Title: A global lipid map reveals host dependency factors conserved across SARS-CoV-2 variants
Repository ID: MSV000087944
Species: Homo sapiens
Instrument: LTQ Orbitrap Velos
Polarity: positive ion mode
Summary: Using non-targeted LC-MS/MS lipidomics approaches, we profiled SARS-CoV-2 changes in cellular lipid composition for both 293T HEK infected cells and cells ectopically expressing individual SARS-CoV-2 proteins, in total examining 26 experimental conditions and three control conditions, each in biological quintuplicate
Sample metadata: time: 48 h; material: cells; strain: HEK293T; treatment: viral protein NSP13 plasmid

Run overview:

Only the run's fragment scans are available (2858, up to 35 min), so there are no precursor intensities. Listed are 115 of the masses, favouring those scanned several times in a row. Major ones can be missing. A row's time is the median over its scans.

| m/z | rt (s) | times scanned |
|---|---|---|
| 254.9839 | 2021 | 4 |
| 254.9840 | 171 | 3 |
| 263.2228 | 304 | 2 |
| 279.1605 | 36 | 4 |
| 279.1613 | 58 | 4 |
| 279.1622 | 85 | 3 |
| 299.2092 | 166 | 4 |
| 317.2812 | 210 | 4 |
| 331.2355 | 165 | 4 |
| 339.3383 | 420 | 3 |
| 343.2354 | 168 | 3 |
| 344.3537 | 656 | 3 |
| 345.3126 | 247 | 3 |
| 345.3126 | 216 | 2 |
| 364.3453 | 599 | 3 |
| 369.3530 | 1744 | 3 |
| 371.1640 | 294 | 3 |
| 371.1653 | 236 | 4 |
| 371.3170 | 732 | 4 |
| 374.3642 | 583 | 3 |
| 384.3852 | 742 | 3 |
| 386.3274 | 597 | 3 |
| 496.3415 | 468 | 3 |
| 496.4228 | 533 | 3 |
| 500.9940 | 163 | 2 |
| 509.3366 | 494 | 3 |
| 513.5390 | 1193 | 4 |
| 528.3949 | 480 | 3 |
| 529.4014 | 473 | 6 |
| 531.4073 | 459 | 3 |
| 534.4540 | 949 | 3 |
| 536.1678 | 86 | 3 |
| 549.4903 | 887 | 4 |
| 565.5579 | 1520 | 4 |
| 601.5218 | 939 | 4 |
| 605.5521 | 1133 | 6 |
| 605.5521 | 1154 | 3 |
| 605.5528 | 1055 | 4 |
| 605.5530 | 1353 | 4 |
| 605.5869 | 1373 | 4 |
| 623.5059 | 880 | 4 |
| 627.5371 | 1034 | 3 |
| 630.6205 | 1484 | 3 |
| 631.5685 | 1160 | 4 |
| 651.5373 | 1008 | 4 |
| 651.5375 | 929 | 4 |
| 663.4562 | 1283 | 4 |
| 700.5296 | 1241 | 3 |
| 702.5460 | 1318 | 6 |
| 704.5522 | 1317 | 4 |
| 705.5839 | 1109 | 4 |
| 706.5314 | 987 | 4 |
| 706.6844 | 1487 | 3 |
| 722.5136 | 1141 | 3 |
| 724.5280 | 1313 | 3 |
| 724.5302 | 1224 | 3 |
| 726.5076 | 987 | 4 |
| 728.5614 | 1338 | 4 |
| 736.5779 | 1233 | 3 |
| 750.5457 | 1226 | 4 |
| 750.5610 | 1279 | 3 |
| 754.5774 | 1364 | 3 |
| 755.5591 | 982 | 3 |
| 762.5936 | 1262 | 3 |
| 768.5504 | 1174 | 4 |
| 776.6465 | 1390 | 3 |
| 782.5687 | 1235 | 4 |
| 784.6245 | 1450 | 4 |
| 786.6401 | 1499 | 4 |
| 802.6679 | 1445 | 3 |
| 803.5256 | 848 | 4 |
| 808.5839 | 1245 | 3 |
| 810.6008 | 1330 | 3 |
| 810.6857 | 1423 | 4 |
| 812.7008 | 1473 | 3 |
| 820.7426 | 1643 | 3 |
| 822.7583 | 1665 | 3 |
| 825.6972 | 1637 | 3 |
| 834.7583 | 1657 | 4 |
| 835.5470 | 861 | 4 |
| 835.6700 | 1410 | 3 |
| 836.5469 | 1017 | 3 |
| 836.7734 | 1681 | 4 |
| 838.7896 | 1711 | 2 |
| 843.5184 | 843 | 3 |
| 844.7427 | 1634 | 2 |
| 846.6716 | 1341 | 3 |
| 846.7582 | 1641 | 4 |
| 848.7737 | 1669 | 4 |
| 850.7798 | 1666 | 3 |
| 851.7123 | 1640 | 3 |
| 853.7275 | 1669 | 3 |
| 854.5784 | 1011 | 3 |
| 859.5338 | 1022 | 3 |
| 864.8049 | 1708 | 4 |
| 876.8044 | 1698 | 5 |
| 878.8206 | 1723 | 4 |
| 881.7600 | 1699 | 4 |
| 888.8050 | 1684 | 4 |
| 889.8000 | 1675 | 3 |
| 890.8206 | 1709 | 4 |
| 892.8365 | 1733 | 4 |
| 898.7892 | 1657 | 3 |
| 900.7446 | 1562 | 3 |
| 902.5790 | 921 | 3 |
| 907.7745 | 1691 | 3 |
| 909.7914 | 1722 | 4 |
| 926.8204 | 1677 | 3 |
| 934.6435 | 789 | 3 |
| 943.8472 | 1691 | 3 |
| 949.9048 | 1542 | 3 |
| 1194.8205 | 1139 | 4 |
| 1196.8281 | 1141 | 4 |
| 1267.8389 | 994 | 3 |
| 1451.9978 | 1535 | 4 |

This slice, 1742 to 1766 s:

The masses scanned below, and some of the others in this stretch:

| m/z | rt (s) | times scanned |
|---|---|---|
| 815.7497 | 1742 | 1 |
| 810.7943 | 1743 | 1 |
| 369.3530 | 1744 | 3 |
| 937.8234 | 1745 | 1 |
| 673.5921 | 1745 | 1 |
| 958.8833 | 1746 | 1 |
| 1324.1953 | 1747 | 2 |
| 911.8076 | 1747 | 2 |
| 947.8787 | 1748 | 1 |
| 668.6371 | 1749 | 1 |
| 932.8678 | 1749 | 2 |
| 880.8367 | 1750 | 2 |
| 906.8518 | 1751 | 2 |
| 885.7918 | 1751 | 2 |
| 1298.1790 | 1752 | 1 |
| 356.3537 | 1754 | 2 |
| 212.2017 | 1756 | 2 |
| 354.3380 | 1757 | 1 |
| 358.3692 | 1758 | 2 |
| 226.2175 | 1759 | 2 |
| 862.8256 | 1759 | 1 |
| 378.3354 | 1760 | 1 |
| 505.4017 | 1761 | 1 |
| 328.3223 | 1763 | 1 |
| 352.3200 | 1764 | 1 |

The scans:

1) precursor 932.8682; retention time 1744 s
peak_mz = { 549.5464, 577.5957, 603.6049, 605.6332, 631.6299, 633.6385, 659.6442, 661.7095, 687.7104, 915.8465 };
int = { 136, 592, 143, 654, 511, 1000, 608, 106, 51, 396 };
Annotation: Tentative composition C59H114NO6+.

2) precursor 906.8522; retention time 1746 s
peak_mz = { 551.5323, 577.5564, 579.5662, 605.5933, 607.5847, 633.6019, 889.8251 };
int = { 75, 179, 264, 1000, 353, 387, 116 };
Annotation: Mass differences fit NH3 to 889.8251. Assigned product ions: 889.8251 C57H109O6+, 577.5564 C38H73O3+. Tentative composition C57H112NO6+.

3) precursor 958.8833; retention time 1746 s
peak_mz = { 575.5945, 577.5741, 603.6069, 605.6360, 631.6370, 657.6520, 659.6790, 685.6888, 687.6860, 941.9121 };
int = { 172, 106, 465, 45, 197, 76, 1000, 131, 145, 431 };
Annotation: Tentative composition C61H116NO6+.

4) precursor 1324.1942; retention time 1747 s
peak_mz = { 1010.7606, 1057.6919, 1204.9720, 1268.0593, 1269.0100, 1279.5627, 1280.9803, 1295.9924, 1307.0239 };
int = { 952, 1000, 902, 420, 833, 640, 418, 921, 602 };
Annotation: Ion formula C90H156NaO4+; adduct and structure open. This ion alone may not settle the call. Much of the strong signal is not assigned to this ion.

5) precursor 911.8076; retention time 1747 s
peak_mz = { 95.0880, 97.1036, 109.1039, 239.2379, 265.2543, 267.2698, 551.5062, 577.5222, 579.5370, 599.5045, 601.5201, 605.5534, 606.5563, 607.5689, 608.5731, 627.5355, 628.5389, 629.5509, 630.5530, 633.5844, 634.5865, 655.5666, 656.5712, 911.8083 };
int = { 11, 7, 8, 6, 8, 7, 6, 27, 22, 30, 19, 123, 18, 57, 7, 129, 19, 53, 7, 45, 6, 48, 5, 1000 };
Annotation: Ion C57H108NaO6+, likely [M+Na]+ of C57H108O6; structure open. (p = 0.87)

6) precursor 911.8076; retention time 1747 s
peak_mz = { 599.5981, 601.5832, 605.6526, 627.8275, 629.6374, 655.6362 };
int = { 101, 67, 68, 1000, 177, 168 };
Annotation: Ion formula C57H108NaO6+; adduct and structure open. This scan alone may not settle the call. Much of the strong signal is not assigned to this ion.

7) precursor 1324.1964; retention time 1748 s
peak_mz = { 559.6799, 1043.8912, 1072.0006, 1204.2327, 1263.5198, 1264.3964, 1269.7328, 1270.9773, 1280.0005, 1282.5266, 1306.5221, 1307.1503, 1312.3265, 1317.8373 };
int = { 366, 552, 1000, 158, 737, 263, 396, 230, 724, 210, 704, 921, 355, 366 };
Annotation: Ion formula C90H156NaO4+; adduct and structure open. This ion alone may not settle the call.

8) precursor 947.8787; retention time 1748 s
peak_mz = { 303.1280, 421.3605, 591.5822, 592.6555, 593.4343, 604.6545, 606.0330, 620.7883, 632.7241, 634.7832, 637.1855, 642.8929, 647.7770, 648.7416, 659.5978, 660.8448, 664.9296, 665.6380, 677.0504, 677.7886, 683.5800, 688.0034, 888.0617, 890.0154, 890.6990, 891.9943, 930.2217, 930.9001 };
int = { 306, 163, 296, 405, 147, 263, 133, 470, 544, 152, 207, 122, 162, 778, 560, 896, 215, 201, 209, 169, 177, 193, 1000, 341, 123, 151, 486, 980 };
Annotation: Tentative composition C59H115N2O6+. This ion alone may not settle the call.

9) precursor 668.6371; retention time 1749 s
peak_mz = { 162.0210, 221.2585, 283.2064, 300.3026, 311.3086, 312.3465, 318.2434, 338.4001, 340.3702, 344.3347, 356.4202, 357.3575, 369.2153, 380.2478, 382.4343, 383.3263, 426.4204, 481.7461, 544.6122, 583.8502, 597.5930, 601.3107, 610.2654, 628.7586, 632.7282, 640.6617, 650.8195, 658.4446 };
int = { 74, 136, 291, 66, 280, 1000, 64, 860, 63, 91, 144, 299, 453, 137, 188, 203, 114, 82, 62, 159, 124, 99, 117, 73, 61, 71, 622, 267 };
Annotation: Tentative composition C45H82NO2+. This scan alone may not settle the call.

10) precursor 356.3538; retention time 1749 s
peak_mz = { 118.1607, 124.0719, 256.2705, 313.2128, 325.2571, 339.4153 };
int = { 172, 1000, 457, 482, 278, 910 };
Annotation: Ion formula C22H46NO2+; adduct and structure open. Much of the strong signal is not assigned to this ion.

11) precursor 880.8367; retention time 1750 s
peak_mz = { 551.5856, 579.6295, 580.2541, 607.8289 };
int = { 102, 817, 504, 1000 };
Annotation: Tentative composition C55H110NO6+. This scan alone may not settle the call.

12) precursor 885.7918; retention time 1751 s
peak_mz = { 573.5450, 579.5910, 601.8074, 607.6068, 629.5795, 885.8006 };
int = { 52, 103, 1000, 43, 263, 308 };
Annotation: Ion formula C55H106NaO6+; adduct and structure open. This scan alone may not settle the call. Much of the strong signal is not assigned to this ion.

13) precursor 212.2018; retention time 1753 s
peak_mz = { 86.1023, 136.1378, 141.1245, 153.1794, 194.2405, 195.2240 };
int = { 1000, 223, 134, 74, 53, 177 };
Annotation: Tentative composition C13H26NO+. Much of the strong signal is not assigned to this ion.

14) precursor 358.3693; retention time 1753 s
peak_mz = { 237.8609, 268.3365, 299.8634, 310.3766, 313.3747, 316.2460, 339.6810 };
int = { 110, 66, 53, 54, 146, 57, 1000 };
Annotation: Tentative composition C22H48NO2+. Much of the strong signal is not assigned to this ion.

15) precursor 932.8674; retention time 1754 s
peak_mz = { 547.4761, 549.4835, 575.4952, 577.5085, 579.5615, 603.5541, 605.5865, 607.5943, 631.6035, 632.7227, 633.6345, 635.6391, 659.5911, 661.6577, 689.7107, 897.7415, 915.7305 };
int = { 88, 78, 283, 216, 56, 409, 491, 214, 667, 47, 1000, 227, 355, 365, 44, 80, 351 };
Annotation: Fragments: 631.6035 C42H79O3+, 547.4761 C35H63O4+. Tentative composition C59H114NO6+.

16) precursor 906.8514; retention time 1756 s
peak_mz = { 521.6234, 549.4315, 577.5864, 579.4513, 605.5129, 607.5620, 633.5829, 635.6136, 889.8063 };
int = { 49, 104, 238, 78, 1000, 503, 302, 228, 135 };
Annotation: Elutes with scan 5, and together they fit one molecule, C57H108O6, as [M+Na]+ there and [M+NH4]+ here. That would make the ion C57H112NO6+.

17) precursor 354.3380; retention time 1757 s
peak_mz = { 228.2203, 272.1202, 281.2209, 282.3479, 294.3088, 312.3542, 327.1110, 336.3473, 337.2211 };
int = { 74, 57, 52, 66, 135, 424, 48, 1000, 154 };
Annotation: Tentative composition C22H44NO2+. Much of the strong signal is not assigned to this ion.

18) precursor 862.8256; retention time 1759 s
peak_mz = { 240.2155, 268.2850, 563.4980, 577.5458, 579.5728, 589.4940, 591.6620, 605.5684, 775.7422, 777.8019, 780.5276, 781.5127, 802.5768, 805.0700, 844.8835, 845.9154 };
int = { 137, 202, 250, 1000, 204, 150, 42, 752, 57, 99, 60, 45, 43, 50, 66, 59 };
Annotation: Tentative composition C55H108NO5+.

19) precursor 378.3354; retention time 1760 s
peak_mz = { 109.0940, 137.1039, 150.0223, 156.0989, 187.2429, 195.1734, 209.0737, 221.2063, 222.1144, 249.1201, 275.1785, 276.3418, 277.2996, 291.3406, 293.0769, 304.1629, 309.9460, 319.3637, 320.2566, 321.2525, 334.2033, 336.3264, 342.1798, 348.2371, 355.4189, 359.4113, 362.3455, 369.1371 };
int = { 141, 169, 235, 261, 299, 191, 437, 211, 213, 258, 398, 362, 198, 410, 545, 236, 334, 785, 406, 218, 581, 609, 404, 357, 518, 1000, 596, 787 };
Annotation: Tentative composition C22H45NNaO2+. This ion alone may not settle the call. Much of the strong signal is not assigned to this ion.

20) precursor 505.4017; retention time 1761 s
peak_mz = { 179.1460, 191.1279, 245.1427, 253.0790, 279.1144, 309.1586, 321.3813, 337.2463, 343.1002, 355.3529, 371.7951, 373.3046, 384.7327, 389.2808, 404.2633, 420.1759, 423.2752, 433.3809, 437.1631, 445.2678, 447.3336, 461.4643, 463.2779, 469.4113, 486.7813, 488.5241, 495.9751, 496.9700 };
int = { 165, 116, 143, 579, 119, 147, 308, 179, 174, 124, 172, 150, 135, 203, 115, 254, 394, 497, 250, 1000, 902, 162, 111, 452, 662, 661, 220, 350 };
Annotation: Tentative composition C30H53N2O4+. This scan alone may not settle the call. Much of the strong signal is not assigned to this ion.

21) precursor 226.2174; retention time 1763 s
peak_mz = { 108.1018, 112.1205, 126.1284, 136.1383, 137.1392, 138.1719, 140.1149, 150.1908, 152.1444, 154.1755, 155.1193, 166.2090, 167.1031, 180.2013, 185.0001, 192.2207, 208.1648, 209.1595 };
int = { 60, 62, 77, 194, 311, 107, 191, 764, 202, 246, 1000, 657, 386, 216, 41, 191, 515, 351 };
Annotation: Tentative composition C14H28NO+. This scan alone may not settle the call. Much of the strong signal is not assigned to this ion.

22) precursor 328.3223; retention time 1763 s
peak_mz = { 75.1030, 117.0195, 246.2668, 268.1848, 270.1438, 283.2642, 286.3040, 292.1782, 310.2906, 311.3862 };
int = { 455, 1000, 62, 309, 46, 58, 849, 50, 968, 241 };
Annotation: Tentative composition C20H42NO2+. Much of the strong signal is not assigned to this ion.

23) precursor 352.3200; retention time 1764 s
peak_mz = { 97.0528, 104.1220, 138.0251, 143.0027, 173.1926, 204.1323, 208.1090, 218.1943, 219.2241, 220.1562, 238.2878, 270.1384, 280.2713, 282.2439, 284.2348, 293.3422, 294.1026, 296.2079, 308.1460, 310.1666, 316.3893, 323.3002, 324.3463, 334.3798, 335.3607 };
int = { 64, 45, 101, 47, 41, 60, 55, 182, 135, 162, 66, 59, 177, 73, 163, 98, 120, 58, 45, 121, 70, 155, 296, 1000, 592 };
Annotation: Tentative composition C20H43NNaO2+. This ion alone may not settle the call. Much of the strong signal is not assigned to this ion.

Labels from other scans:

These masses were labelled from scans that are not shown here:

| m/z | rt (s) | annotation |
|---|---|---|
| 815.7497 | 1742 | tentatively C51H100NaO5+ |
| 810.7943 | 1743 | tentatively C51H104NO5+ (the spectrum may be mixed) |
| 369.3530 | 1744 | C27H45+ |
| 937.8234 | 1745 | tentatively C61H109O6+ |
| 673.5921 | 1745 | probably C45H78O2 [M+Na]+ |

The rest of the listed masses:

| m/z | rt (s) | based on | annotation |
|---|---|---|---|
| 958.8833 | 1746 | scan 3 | tentatively C61H116NO6+ |
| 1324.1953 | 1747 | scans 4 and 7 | probably C90H156NaO4+ (the spectrum may be mixed) |
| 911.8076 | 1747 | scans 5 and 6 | probably C57H108O6 [M+Na]+ |
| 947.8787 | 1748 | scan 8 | tentatively C59H115N2O6+ |
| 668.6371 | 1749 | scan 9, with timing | probably [M+NH4]+ of the molecule that gives 673.5921 (C45H78O2) |
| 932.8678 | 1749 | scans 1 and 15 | tentatively C59H114NO6+ |
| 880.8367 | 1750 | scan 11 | tentatively C55H110NO6+ |
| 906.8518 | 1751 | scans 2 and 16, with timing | probably [M+NH4]+ of the molecule that gives 911.8076 (C57H108O6) |
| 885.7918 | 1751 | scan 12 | probably C55H106NaO6+ (the spectrum may be mixed) |
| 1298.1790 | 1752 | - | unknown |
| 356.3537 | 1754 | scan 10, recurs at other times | probably C22H46NO2+ (the spectrum may be mixed) (perhaps background, or a peak's tail) |
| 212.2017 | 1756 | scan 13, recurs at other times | tentatively C13H26NO+ (the spectrum may be mixed) (perhaps background, or a peak's tail) |
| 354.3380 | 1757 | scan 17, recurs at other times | tentatively C22H44NO2+ (the spectrum may be mixed) (perhaps background, or a peak's tail) |
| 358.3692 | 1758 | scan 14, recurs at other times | tentatively C22H48NO2+ (the spectrum may be mixed) (perhaps background, or a peak's tail) |
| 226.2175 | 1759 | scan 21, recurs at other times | tentatively C14H28NO+ (the spectrum may be mixed) (perhaps background, or a peak's tail) |
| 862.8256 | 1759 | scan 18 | tentatively C55H108NO5+ |
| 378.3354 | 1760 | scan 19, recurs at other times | tentatively C22H45NNaO2+ (the spectrum may be mixed) (perhaps background, or a peak's tail) |
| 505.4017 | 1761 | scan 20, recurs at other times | tentatively C30H53N2O4+ (the spectrum may be mixed) (perhaps background, or a peak's tail) |
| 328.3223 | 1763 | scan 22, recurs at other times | tentatively C20H42NO2+ (the spectrum may be mixed) (perhaps background, or a peak's tail) |
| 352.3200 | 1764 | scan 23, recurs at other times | tentatively C20H43NNaO2+ (the spectrum may be mixed) (perhaps background, or a peak's tail) |

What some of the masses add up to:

- At 1745 s, 2 masses probably come from one molecule, C45H78O2: 673.5921 [M+Na]+ and 668.6371 [M+NH4]+.
- At 1747 s, 2 masses probably come from one molecule, C57H108O6: 911.8076 [M+Na]+ and 906.8518 [M+NH4]+.